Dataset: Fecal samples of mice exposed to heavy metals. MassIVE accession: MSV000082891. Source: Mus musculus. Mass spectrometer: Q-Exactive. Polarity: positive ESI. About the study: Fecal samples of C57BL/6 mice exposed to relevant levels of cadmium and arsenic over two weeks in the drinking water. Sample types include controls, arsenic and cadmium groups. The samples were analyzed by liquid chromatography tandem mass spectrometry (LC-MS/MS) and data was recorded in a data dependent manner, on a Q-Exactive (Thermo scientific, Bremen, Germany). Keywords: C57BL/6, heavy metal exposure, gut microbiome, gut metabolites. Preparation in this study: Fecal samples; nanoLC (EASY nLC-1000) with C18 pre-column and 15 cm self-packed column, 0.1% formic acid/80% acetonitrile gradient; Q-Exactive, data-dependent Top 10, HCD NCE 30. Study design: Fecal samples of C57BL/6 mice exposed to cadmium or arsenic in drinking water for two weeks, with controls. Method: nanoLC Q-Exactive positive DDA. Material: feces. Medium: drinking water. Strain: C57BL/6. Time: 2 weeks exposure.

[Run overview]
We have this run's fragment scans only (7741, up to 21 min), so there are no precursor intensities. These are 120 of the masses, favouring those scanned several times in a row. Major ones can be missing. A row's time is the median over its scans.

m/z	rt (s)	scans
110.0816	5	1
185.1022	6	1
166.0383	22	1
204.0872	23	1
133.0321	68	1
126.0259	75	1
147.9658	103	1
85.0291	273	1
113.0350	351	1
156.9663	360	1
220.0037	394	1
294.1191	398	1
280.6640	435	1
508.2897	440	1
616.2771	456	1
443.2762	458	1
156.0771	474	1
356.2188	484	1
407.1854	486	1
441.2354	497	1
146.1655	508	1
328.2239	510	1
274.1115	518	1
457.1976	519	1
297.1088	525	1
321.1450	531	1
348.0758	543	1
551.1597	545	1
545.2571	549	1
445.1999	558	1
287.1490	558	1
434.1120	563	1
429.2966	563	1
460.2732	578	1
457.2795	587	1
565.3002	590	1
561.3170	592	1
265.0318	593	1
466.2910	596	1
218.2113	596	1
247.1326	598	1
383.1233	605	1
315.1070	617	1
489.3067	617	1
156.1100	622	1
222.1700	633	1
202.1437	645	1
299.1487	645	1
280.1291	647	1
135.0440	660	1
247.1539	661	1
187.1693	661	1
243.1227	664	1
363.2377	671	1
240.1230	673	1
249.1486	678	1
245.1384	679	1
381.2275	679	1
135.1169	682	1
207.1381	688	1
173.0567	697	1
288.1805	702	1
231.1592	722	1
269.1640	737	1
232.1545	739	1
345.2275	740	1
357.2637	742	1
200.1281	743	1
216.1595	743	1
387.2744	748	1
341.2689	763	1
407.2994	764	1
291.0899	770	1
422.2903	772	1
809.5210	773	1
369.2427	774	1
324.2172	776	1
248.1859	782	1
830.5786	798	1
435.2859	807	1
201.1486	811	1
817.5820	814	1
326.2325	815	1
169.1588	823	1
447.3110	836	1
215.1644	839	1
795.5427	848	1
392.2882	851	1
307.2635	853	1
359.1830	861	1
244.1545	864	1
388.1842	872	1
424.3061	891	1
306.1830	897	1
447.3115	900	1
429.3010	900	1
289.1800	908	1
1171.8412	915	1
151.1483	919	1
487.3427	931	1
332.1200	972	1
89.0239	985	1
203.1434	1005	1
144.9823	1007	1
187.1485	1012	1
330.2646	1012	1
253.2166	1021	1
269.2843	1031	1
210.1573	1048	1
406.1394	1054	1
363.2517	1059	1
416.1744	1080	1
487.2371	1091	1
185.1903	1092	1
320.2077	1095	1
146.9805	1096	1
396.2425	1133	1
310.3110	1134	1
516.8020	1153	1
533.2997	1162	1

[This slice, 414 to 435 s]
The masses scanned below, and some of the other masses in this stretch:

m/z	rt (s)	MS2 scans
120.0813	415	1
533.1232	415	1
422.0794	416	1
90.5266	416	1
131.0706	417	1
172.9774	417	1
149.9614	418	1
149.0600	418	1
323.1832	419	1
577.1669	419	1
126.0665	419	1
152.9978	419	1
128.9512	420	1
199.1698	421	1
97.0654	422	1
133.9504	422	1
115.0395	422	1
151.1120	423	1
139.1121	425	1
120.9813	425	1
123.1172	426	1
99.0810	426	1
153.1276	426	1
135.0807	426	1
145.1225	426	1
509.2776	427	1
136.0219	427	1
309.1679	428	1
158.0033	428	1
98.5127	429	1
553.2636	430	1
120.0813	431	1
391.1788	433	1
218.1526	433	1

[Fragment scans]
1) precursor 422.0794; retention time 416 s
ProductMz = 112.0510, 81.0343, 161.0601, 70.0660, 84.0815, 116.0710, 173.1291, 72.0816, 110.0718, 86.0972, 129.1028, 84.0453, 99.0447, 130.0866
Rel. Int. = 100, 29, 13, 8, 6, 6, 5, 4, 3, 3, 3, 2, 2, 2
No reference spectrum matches. No formula scored well. By mass alone: 116.0710 C5H10NO2+, 84.0815 C5H10N+, 81.0343 C5H5O+, 70.0660 C4H8N+.

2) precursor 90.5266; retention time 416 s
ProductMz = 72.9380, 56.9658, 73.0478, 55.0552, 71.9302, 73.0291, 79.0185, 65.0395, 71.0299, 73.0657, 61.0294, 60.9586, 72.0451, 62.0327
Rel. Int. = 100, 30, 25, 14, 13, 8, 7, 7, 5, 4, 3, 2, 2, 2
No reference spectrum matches. No formula scored well.

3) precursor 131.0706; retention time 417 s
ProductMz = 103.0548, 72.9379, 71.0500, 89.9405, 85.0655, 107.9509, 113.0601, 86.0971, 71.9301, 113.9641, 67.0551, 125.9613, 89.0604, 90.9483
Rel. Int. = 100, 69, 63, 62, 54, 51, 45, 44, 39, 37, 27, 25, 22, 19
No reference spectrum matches. No formula scored well. Precursor loses H2O to 113.0601, CH2O2 to 85.0655, C2H4O2 to 71.0500, CH2O2 + H2O to 67.0551. By mass alone: 89.0604 C4H9O2+, 85.0655 C5H9O+, 71.0500 C4H7O+, 67.0551 C5H7+. Possible markers: 89.0604 (polyethylene glycol unit).

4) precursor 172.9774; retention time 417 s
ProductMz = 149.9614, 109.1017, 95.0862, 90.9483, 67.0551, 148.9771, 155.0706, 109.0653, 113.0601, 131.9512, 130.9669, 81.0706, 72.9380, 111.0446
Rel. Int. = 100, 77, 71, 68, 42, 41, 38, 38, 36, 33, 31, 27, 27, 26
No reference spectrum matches. No formula scored well. Precursor loses C2H2O to 130.9669.

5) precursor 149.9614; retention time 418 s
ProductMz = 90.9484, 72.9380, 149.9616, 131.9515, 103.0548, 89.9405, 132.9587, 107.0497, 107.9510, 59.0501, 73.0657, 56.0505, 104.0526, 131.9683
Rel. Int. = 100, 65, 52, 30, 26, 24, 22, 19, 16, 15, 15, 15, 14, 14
Likely inorganic or metal-containing ion.

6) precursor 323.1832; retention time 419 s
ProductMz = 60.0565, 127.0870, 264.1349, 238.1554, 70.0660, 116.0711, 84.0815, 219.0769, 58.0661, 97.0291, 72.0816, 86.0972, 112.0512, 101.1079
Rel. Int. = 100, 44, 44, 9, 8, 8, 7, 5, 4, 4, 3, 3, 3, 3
Ion formula probably C14H23N6O3+.
Fragment ions: 264.1349 = C13H18N3O3+ | 238.1554 = C12H20N3O2+ | 219.0769 = C11H11N2O3+ | 127.0870 = C6H11N2O+ | 116.0711 = C5H10NO2+ | 84.0815 = C5H10N+ | 70.0660 = C4H8N+

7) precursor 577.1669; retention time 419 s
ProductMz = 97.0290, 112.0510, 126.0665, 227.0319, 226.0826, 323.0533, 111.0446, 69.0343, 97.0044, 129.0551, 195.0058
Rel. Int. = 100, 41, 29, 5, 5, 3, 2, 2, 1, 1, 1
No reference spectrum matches. Tentative formulas, best first: C18H35N4O13P2+, score 0.31. By mass alone: 126.0665 C5H8N3O+, 97.0290 C5H5O2+.

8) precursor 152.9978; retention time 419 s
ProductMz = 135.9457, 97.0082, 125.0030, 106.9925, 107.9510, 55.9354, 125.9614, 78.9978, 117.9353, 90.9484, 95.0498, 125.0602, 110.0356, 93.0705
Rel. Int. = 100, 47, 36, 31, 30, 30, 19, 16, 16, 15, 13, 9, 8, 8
Reads as iron adduct ion (FeC4H10ONa+).

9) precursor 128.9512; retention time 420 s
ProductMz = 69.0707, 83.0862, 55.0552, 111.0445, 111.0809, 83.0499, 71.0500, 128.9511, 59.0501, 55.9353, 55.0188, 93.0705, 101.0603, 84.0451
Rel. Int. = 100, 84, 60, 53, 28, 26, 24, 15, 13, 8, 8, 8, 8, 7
Ion formula probably C2H3Cl2O2+. The call may need more than this one scan. Some main peaks are unassigned, so the spectrum may be mixed.

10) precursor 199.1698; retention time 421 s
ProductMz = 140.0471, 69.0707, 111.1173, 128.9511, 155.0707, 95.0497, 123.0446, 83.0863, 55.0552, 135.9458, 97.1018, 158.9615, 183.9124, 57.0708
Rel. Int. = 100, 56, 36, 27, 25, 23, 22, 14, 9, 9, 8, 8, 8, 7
Ion formula probably C12H23O2+. Some main peaks are unassigned, so the spectrum may be mixed.

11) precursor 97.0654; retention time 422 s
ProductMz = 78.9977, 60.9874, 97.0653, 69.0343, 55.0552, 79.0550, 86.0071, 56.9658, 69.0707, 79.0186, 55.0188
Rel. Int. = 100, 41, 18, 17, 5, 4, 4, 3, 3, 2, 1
Ion formula C6H9O+; adduct and structure open. A better scan would help confirm this.

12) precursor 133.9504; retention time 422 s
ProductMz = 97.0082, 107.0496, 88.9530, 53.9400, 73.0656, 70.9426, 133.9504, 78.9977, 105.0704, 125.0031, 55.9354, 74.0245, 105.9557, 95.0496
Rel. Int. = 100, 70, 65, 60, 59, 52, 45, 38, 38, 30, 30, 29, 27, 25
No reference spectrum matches. No formula scored well. Precursor loses CO to 105.9557.

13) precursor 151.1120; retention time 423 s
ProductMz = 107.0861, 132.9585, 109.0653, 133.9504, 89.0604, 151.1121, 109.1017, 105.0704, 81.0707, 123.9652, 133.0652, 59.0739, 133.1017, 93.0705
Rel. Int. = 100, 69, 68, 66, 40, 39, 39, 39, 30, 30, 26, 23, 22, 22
Ion formula C10H15O+; adduct and structure open.
Fragment ions: 151.1121 = C10H15O+ precursor | 133.1017 = C10H13+ | 109.1017 = C8H13+ | 109.0653 = C7H9O+ | 107.0861 = C8H11+ | 105.0704 = C8H9+ | 93.0705 = C7H9+ | 81.0707 = C6H9+

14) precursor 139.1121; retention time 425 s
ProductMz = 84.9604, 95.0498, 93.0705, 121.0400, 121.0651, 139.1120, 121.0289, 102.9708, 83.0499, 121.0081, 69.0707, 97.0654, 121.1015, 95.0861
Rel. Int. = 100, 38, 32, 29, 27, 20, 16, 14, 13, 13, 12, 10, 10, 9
Ion formula C9H15O+; adduct and structure open. Some main peaks are unassigned, so the spectrum may be mixed.

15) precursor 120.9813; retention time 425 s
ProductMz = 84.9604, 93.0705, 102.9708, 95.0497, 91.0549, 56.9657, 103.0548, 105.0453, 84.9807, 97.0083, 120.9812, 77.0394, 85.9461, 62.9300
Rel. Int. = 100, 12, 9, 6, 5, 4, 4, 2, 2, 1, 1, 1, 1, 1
Likely inorganic or metal-containing ion.

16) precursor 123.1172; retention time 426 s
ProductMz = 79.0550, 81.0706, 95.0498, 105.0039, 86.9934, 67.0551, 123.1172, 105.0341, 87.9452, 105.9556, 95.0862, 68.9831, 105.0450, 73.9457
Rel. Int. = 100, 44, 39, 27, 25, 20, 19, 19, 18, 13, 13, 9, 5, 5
Ion formula probably C9H15+. The call may need more than this one scan.
Fragment ions: 123.1172 = C9H15+ precursor | 95.0862 = C7H11+ | 81.0706 = C6H9+ | 79.0550 = C6H7+ | 67.0551 = C5H7+

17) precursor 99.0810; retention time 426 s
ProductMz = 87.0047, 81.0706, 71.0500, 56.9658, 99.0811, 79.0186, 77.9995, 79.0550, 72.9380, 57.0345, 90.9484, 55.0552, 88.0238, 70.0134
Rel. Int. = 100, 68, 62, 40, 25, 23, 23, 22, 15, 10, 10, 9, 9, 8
Ion formula C6H11O+; adduct and structure open.

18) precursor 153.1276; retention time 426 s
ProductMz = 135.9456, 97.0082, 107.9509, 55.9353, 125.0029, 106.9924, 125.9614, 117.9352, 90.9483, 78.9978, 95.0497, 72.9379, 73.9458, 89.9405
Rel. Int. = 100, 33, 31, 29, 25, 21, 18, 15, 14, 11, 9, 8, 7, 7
Ion formula probably C10H17O+. A better scan would help confirm this. Some main peaks are unassigned, so the spectrum may be mixed.

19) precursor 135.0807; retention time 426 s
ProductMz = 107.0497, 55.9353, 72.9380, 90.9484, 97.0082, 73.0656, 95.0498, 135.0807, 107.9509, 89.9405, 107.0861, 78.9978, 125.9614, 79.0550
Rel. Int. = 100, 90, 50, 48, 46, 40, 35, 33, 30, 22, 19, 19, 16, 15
Ion formula C9H11O+; adduct and structure open. A better scan would help confirm this. Some main peaks are unassigned, so the spectrum may be mixed.

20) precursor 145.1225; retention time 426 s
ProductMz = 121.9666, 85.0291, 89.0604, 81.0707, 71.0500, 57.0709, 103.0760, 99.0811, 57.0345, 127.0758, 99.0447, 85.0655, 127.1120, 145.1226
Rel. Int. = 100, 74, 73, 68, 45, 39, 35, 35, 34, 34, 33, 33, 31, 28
Likely formula C8H16O2 ([M+H]+, ion C8H17O2+).
Possible structures for C8H16O2 [M+H]+ (probability): octanoate, CCCCCCCC(=O)O, p=0.25 | 5-Methylheptanoic acid, CCC(C)CCCC(=O)O, p=0.05 | something else, p=0.70
Fragment ions: 145.1226 = C8H17O2+ precursor | 127.1120 = C8H15O+ | 103.0760 = C5H11O2+ | 99.0811 = C6H11O+ | 85.0655 = C5H9O+ | 81.0707 = C6H9+ | 71.0500 = C4H7O+ | 57.0709 = C4H9+ | 57.0345 = C3H5O+

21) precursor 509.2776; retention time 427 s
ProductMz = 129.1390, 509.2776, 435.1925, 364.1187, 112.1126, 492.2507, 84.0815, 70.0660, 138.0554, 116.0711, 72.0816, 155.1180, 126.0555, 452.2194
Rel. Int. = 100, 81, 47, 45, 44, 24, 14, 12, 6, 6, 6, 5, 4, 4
Likely formula C28H36N4O5 ([M+H]+, ion C28H37N4O5+).
Fragment ions: 509.2776 = C28H37N4O5+ precursor | 492.2507 = C28H34N3O5+ | 452.2194 = C25H30N3O5+ | 435.1925 = C25H27N2O5+ | 364.1187 = C21H18NO5+ | 155.1180 = C8H15N2O+ | 138.0554 = C7H8NO2+ | 129.1390 = C7H17N2+ | 126.0555 = C6H8NO2+ | 116.0711 = C5H10NO2+ | 112.1126 = C7H14N+ | 84.0815 = C5H10N+ | 72.0816 = C4H10N+ | 70.0660 = C4H8N+

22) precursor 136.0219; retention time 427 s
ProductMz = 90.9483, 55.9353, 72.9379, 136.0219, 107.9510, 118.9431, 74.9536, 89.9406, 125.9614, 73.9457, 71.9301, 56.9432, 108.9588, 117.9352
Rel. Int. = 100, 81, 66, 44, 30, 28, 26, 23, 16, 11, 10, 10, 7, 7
Likely inorganic or metal-containing ion.

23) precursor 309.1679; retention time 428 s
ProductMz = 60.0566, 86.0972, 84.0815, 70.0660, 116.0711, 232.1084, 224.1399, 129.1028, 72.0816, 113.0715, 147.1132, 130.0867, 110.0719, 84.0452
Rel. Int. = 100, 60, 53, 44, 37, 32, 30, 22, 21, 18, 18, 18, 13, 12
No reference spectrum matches. Tentative formulas, best first: C13H21N6O3+, score 0.17. By mass alone: 147.1132 C6H15N2O2+, 116.0711 C5H10NO2+, 113.0715 C5H9N2O+, 86.0972 C5H12N+, 84.0815 C5H10N+, 84.0452 C4H6NO+, 72.0816 C4H10N+, 70.0660 C4H8N+. Possible markers: 86.0972 (leucine or isoleucine immonium), 84.0815 (lysine or pipecolate immonium), 70.0660 (proline immonium).

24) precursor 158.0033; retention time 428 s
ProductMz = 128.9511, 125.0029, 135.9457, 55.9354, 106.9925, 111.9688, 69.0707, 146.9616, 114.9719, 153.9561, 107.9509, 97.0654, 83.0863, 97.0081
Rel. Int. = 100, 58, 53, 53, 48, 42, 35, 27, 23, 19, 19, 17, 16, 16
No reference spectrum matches. No formula scored well.

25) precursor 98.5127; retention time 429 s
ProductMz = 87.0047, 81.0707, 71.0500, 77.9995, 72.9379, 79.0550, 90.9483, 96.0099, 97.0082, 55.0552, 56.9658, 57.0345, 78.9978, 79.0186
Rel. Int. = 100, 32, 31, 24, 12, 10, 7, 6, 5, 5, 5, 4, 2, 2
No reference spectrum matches. No formula scored well.

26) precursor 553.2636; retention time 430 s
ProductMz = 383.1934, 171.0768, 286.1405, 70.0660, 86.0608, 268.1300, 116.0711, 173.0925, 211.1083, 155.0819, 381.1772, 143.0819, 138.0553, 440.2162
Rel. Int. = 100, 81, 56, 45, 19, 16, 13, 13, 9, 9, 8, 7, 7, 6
Likely formula C24H36N6O9 ([M+H]+, ion C24H37N6O9+).
Possible structures for C24H36N6O9 [M+H]+ (probability): O=C(NCC(=O)N1CCCC1C(=O)N1CC(O)CC1C(=O)NCC(=O)N1CCCC1C(=O)O)C1CC(O)CN1 (in silico), p=0.13 | something else, p=0.87
Fragment ions: 440.2162 = C19H30N5O7+ | 383.1934 = C17H27N4O6+ | 381.1772 = C17H25N4O6+ | 286.1405 = C12H20N3O5+ | 268.1300 = C12H18N3O4+ | 211.1083 = C10H15N2O3+ | 173.0925 = C7H13N2O3+ | 171.0768 = C7H11N2O3+ | 155.0819 = C7H11N2O2+ | 143.0819 = C6H11N2O2+ | 138.0553 = C7H8NO2+ | 116.0711 = C5H10NO2+ | 86.0608 = C4H8NO+ | 70.0660 = C4H8N+

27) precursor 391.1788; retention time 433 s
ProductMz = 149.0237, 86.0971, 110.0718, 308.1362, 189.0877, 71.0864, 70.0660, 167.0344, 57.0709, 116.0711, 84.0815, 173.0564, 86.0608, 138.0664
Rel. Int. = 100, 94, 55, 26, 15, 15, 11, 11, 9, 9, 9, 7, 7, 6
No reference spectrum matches. No formula scored well. By mass alone: 173.0564 C6H9N2O4+, 138.0664 C6H8N3O+, 116.0711 C5H10NO2+, 86.0971 C5H12N+, 86.0608 C4H8NO+, 84.0815 C5H10N+, 71.0864 C5H11+, 70.0660 C4H8N+, 57.0709 C4H9+. Possible markers: 86.0971 (leucine or isoleucine immonium).

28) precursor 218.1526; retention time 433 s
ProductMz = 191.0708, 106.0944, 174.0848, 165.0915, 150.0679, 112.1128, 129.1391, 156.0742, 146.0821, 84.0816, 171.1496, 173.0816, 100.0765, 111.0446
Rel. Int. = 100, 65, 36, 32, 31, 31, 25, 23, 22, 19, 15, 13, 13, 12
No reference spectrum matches. No formula scored well. By mass alone: 146.0821 C6H12NO3+, 112.1128 C7H14N+, 100.0765 C5H10NO+, 84.0816 C5H10N+. Possible markers: 84.0816 (lysine or pipecolate immonium).

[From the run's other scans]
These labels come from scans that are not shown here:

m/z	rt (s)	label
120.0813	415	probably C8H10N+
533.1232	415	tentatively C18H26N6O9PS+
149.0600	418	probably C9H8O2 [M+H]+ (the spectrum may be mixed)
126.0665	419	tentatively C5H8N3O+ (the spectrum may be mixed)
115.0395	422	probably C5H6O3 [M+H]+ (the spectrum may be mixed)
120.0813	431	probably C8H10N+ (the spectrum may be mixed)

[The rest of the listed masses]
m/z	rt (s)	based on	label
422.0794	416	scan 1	unknown
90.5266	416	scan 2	unknown
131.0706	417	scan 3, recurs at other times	unknown (perhaps background, or a peak's tail)
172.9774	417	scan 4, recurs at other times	unknown (perhaps background, or a peak's tail)
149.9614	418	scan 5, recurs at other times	probably an inorganic or metal-containing ion (perhaps background, or a peak's tail)
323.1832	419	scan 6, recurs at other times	tentatively C14H23N6O3+ (perhaps background, or a peak's tail)
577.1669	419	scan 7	unknown
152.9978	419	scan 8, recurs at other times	probably an iron adduct ion (perhaps background, or a peak's tail)
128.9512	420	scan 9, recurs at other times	tentatively C2H3Cl2O2+ (the spectrum may be mixed) (perhaps background, or a peak's tail)
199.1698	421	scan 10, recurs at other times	tentatively C12H23O2+ (the spectrum may be mixed) (perhaps background, or a peak's tail)
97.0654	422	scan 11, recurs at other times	probably C6H9O+ (perhaps background, or a peak's tail)
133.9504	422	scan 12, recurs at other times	unknown (perhaps background, or a peak's tail)
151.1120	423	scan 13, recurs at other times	C10H15O+ (perhaps background, or a peak's tail)
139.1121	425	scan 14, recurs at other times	probably C9H15O+ (the spectrum may be mixed) (perhaps background, or a peak's tail)
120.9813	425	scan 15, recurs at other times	probably an inorganic or metal-containing ion (perhaps background, or a peak's tail)
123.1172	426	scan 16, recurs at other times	tentatively C9H15+ (perhaps background, or a peak's tail)
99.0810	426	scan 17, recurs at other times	probably C6H11O+ (perhaps background, or a peak's tail)
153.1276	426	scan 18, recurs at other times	tentatively C10H17O+ (the spectrum may be mixed) (perhaps background, or a peak's tail)
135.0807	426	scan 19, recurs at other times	probably C9H11O+ (the spectrum may be mixed) (perhaps background, or a peak's tail)
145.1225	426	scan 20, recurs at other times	probably C8H16O2 [M+H]+ (perhaps background, or a peak's tail)
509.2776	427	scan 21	probably C28H36N4O5 [M+H]+
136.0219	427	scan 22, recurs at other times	probably an inorganic or metal-containing ion (perhaps background, or a peak's tail)
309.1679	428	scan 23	unknown
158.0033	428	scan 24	unknown
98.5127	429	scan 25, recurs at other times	unknown (perhaps background, or a peak's tail)
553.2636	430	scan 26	probably C24H36N6O9 [M+H]+
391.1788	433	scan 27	unknown
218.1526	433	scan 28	unknown